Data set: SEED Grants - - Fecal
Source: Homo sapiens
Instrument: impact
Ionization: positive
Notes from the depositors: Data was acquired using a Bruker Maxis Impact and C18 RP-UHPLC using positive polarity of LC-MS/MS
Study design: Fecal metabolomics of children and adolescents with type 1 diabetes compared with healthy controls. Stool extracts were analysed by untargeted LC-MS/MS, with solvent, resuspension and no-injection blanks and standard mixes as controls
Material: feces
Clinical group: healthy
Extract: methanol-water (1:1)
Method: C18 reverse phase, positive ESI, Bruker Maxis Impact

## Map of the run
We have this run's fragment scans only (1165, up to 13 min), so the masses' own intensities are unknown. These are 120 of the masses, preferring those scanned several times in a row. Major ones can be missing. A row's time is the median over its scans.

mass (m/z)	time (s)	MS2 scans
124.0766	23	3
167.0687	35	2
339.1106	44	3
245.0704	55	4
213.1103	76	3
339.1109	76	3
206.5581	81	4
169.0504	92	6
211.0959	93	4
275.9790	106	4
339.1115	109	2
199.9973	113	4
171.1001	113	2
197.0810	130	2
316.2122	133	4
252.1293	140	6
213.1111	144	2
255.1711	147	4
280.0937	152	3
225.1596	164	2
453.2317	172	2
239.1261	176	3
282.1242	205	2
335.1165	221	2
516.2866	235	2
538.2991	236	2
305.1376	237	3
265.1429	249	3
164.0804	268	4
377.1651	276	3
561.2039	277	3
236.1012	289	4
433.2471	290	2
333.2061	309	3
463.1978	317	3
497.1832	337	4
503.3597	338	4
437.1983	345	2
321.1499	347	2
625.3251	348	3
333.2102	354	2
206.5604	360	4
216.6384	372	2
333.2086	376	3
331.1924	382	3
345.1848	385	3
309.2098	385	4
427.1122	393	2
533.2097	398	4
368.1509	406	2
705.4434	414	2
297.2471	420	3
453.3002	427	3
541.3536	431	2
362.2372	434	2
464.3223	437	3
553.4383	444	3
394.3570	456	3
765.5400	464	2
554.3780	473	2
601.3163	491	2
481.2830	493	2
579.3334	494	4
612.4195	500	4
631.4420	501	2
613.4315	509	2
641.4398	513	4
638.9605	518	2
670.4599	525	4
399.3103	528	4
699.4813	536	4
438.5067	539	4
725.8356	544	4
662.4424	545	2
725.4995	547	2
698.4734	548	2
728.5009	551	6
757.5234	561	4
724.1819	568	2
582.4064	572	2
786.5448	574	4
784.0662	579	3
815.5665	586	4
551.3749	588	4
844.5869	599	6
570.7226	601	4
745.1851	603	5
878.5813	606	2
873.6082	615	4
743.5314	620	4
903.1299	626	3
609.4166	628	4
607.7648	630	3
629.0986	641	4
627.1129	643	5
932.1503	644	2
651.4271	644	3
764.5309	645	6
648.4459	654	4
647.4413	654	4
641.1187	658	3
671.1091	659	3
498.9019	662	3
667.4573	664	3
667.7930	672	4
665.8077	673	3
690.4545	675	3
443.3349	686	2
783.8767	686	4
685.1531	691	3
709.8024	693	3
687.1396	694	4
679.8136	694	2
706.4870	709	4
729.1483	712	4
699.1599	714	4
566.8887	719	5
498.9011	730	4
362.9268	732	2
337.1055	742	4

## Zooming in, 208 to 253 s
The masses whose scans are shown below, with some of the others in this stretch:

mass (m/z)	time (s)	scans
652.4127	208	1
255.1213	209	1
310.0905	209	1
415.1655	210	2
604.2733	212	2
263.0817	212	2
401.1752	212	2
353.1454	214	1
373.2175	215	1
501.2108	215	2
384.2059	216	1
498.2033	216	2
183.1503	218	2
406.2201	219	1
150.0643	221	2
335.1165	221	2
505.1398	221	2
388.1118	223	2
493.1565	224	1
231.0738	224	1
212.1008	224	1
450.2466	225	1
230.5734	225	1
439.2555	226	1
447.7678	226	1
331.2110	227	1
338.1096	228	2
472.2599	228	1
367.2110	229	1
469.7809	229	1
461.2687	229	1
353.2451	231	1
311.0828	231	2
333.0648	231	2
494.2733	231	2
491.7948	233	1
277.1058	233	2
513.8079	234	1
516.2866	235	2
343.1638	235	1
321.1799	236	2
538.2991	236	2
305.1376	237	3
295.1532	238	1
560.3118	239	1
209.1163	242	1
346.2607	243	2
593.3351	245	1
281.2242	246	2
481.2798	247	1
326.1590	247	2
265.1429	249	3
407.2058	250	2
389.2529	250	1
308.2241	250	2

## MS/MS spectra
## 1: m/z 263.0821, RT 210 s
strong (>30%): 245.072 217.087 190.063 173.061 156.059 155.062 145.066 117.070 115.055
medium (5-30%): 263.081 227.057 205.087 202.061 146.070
Losses from the precursor: H2O to 245.072. Tentative formulas, best first: C14H16O3P+, score 0.85; C9H16N2O5P+, score 0.12. If C14H16O3P+: assigned product ions: 117.070 C9H9+, 115.055 C9H7+. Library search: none.

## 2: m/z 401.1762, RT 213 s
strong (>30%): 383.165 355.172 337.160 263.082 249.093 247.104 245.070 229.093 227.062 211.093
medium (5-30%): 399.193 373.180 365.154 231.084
Losses from the precursor: H2O to 383.165, CO to 373.180, CH2O2 to 355.172, CH2O2 + H2O to 337.160. Tentative formulas, best first: C18H29N2O6S+, score 0.11. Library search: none.

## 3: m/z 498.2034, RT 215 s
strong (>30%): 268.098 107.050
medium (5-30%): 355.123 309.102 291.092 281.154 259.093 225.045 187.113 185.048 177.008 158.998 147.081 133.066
Tentative formulas, best first: C20H38NO9P2+, score 0.13. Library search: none.

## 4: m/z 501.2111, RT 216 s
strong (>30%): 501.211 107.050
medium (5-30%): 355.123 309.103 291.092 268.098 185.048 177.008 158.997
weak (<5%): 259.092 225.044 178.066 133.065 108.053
[M+Na]+ of C25H34O9; a weak lead is OCC1OC(OC(CCc2ccc(O)cc2)CC(O)CCc2ccc(O)cc2)C(O)C(O)C1O or something close to it. Confidence 0.51.
Peak formulas, by exact mass: 107.050: C7H7O+ | 133.065: C9H9O+ | 259.092: C13H16NaO4+ | 501.211: C25H34NaO9+ (precursor)

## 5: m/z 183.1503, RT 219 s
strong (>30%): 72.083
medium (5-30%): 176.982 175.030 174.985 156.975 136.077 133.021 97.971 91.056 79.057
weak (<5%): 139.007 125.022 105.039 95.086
Best ion formula, uncertain: C10H19N2O+. A better scan would help confirm this. Confidence 0.77.
Peak formulas, by exact mass: 72.083: C4H10N+ | 95.086: C7H11+ (C3H8N2O lost)

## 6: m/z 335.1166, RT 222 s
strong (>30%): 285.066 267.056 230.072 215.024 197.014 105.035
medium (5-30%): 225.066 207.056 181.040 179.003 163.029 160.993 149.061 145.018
Likely metal adduct ion. Confidence 0.66.

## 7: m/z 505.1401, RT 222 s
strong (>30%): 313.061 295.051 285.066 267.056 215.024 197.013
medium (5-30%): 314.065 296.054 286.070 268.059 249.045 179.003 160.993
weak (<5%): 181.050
Tentative formulas, best first: C22H25N4O8S+, score 0.11. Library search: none.

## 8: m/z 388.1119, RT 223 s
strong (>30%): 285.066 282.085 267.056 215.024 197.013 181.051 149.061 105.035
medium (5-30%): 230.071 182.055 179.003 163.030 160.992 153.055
Tentative formulas, best first: C19H16F2N3O4+, score 0.09. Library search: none.

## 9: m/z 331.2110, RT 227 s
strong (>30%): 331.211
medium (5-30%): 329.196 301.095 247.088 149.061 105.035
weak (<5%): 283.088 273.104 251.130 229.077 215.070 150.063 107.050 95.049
Tentative formulas, best first: C17H31O6+, score 0.33. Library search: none.

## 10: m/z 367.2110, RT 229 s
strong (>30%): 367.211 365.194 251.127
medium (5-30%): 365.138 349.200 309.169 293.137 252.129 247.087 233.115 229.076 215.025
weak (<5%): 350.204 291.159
Best ion formula, uncertain: C20H31O6+. Confidence 0.64.
Peak formulas, by exact mass: 233.115: C14H17O3+ | 251.127: C14H19O4+ | 291.159: C17H23O4+ (C3H8O2 lost) | 293.137: C16H21O5+ (C4H10O lost) | 309.169: C17H25O5+ (C3H6O lost) | 349.200: C20H29O5+ (H2O lost) | 367.211: C20H31O6+ (precursor)

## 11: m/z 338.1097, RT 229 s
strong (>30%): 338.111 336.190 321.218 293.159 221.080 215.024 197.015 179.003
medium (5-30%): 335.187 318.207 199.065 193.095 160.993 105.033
No confident formula. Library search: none.

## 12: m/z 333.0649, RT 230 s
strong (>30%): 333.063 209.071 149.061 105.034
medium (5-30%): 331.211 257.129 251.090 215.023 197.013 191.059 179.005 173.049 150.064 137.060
Likely inorganic or metal-containing ion. A better scan would help confirm this. Confidence 0.73.

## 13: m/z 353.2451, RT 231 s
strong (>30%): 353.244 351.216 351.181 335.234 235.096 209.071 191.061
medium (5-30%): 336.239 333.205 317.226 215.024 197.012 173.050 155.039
Best ion formula, uncertain: C19H33N2O4+. A better scan would help confirm this.

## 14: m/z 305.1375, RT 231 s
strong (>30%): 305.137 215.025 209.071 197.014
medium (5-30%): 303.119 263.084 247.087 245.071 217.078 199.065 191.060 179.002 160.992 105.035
Best ion formula, uncertain: C15H22NaO5+. A better scan would help confirm this. Much of the strong signal is not assigned to this ion.

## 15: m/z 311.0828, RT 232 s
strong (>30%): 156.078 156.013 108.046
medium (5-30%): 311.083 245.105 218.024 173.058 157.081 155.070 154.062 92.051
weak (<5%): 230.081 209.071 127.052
Composition C12H15N4O4S+; not identified further. Confidence 1.00.
Peak formulas, by exact mass: 92.051: C6H6N+ | 108.046: C6H6NO+ | 127.052: C5H7N2O2+ | 154.062: C6H8N3O2+ | 155.070: C8H11O3+ | 156.013: C6H6NO2S+ | 156.078: C6H10N3O2+ | 218.024: C6H8N3O4S+ (C6H7N lost) | 245.105: C12H13N4O2+ (H2O2S lost) | 311.083: C12H15N4O4S+ (precursor)

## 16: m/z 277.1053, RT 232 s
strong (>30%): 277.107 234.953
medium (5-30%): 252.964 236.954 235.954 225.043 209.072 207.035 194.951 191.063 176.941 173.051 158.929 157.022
Likely inorganic or metal-containing ion. A better scan would help confirm this. Confidence 0.78.

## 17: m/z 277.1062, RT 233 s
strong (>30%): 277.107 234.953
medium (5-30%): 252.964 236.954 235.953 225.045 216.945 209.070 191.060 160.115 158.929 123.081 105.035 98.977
Likely inorganic or metal-containing ion. A better scan would help confirm this. Confidence 0.78.

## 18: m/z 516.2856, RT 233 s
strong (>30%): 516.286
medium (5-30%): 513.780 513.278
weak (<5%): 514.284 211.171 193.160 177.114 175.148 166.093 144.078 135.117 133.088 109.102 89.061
Small ions: 109.102 C8H13+, 89.061 C4H9O2+. Commonly read as 89.061 (polyethylene glycol unit), though other structures fit. No confident formula. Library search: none.

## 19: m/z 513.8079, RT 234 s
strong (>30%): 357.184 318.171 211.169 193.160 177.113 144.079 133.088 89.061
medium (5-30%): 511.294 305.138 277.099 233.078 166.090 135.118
Small ions: 135.118 C10H15+, 89.061 C4H9O2+. Commonly read as 89.061 (polyethylene glycol unit), though other structures fit. No confident formula. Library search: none.

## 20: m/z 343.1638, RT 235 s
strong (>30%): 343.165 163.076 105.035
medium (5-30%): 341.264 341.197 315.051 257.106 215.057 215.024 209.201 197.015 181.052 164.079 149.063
Ion C17H24N2NaO4+, likely [M+Na]+ of C17H24N2O4; structure open. Another ion of the same compound would help confirm this. Confidence 0.86.
Peak formulas, by exact mass: 105.035: C7H5O+ | 163.076: C10H11O2+ | 343.165: C17H24N2NaO4+ (precursor)

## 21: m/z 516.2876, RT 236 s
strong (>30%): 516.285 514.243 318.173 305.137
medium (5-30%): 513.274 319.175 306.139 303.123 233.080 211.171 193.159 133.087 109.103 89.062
Small ions: 109.103 C8H13+. No confident formula. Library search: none.

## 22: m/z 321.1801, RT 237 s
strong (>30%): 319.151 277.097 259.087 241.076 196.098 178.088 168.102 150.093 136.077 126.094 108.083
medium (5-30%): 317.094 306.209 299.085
Appears at about the same time as scan 20, and the two masses fit one molecule, C17H24N2O4, as [M+Na]+ there and [M+H]+ here. The ion is then C17H25N2O4+.

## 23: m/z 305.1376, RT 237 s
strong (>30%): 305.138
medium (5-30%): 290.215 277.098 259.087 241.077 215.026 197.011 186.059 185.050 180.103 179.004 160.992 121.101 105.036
No confident formula. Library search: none.

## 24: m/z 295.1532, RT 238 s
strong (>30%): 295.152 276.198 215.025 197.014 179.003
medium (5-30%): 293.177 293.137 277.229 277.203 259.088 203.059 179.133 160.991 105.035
Best ion formula, uncertain: C16H23O5+. A better scan would help confirm this. Much of the strong signal is not assigned to this ion.

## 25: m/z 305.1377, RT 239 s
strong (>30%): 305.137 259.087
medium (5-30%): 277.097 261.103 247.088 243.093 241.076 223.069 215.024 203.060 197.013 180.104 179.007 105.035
Best ion formula, uncertain: C15H22NaO5+. A better scan would help confirm this. Much of the strong signal is not assigned to this ion.

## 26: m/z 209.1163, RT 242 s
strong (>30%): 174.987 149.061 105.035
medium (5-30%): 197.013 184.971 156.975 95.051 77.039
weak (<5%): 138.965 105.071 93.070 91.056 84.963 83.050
Ion C12H17O3+, likely [M+H]+ of C12H16O3; structure open. Confidence 0.98.
Ranked candidates for C12H16O3 [M+H]+: 2-propoxyethyl benzoate, CCCOCCOC(=O)c1ccccc1: 49% | 2-propan-2-yloxyethyl benzoate, CC(C)OCCOC(=O)c1ccccc1: 17% | not listed: 34%
Peak formulas, by exact mass: 77.039: C6H5+ | 95.051: C6H7O+ | 105.035: C7H5O+ | 149.061: C9H9O2+ (C3H8O lost)

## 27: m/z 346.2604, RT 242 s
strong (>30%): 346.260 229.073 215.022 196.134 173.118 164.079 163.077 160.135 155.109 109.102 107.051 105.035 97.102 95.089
Composition C18H36NO5+; not identified further. A better scan would help confirm this.

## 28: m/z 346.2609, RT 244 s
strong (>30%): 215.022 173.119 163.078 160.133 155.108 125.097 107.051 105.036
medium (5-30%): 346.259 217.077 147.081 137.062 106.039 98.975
Composition C18H36NO5+; not identified further. A better scan would help confirm this. Much of the strong signal is not assigned to this ion.

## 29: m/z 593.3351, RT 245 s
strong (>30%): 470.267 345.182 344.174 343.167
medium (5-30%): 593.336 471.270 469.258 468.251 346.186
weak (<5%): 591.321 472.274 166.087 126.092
Ion C33H45N4O6+, likely [M+H]+ of C33H44N4O6; structure open. Confidence 0.99. Likely class: Tetrapyrroles and derivatives.
Ranked candidates for C33H44N4O6 [M+H]+: Urobilinogen, CCC1=C(C)C(Cc2[nH]c(Cc3[nH]c(CC4NC(=O)C(C)=C4CC)c(C)c3CCC(=O)O)c(CCC(=O)O)c2C)NC1=O: 49% | CCC1=C(C)C(Cc2[nH]c(Cc3[nH]c(CC4NC(=O)C(CC)=C4C)c(C)c3CCC(=O)O)c(CCC(=O)O)c2C)NC1=O: 3% | CCC=C(C)C(Cc1[nH]c(C=C2N=C(CC3NC(=O)C(C)=C3CC)C(C)=C2CCC(=O)O)c(CCC(=O)O)c1C)NC=O: 3% | not listed: 45%
Peak formulas, by exact mass: 344.174: C22H22N3O+ | 469.258: C28H37O6+ | 593.336: C33H45N4O6+ (precursor)

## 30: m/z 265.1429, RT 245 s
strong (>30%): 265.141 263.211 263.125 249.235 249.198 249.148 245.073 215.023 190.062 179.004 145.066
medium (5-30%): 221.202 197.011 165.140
Best ion formula, uncertain: C15H21O4+. A better scan would help confirm this. Much of the strong signal is not assigned to this ion.

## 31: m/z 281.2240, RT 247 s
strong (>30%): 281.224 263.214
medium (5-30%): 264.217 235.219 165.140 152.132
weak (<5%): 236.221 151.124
Ion C16H29N2O2+, likely [M+H]+ of C16H28N2O2; structure open. Confidence 0.99.
Peak formulas, by exact mass: 165.140: C10H17N2+ | 235.219: C15H27N2+ (CH2O2 lost) | 263.214: C16H27N2O+ (H2O lost) | 281.224: C16H29N2O2+ (precursor)

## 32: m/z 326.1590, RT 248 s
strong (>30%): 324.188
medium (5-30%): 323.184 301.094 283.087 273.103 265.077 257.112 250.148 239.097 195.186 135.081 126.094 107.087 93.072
Small ions: 107.087 C8H11+. No confident formula. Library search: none.

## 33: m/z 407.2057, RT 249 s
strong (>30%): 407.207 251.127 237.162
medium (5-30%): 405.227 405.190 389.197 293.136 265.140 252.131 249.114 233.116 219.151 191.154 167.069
Ion C20H32NaO7+, likely [M+Na]+ of C20H32O7; structure open. A better scan would help confirm this. Confidence 0.75.
Peak formulas, by exact mass: 249.114: C14H17O4+ | 265.140: C13H22NaO4+ | 389.197: C20H30NaO6+ (H2O lost) | 407.207: C20H32NaO7+ (precursor)

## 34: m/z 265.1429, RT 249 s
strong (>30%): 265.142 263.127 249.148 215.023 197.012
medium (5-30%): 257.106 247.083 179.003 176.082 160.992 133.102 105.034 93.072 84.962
Best ion formula, uncertain: C15H21O4+. A better scan would help confirm this. Much of the strong signal is not assigned to this ion.

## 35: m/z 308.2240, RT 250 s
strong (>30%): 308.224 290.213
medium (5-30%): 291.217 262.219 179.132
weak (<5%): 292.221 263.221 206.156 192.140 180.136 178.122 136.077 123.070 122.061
Ion C18H30NO3+, likely [M+H]+ of C18H29NO3; structure open. Confidence 1.00. Likely class: Pyridines and derivatives.
Peak formulas, by exact mass: 122.061: C7H8NO+ | 136.077: C8H10NO+ | 262.219: C17H28NO+ (CH2O2 lost) | 290.213: C18H28NO2+ (H2O lost) | 308.224: C18H30NO3+ (precursor)

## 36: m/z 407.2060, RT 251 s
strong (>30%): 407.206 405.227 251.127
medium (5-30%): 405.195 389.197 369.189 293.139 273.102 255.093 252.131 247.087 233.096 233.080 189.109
Best ion formula, uncertain: C20H32NaO7+. A better scan would help confirm this.

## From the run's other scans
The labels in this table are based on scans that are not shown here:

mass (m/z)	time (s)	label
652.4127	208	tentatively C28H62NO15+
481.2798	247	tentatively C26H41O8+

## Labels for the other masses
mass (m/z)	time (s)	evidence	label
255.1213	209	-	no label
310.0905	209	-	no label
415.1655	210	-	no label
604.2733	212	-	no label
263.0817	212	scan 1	no label
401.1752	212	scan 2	no label
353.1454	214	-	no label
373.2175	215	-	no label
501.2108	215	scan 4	tentatively OCC1OC(OC(CCc2ccc(O)cc2)CC(O)CCc2ccc(O)cc2)C(O)C(O)C1O or an isomer, C25H34O9 [M+Na]+
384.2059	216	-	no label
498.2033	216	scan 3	no label
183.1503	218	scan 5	tentatively C10H19N2O+
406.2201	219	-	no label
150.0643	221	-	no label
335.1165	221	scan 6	probably a metal adduct ion
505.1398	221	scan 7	no label
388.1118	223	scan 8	no label
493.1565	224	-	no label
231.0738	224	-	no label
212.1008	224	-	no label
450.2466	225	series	probably an ethoxylated polymer, in a series with steps of C2H4O
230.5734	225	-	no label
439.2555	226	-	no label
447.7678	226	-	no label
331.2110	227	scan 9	no label
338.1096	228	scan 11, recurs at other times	no label (perhaps background, or a peak's tail)
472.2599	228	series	probably an ethoxylated polymer, in a series with steps of C2H4O
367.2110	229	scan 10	tentatively C20H31O6+
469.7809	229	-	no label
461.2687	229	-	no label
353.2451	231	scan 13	tentatively C19H33N2O4+
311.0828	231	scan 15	C12H15N4O4S+
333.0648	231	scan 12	probably an inorganic or metal-containing ion
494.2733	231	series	probably an ethoxylated polymer, in a series with steps of C2H4O
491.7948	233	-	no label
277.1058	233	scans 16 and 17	probably an inorganic or metal-containing ion
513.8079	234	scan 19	no label
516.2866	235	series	probably an ethoxylated polymer, in a series with steps of C2H4O
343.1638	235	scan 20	probably C17H24N2O4 [M+Na]+
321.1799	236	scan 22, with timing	probably [M+H]+ of the molecule that gives 343.1638 (C17H24N2O4)
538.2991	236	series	probably an ethoxylated polymer, in a series with steps of C2H4O
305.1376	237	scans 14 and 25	tentatively C15H22NaO5+ (the spectrum may be mixed)
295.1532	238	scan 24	tentatively C16H23O5+ (the spectrum may be mixed)
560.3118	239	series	probably an ethoxylated polymer, in a series with steps of C2H4O
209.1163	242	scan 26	probably C12H16O3 [M+H]+
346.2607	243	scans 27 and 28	probably C18H36NO5+
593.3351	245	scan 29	probably C33H44N4O6 [M+H]+
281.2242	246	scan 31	probably C16H28N2O2 [M+H]+
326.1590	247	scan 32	no label
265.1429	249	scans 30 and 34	tentatively C15H21O4+ (the spectrum may be mixed)
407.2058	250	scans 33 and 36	probably C20H32O7 [M+Na]+
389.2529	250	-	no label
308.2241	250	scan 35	probably C18H29NO3 [M+H]+

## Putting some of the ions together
- At 235 s, 2 masses probably come from one molecule, C17H24N2O4: 343.1638 [M+Na]+ and 321.1799 [M+H]+.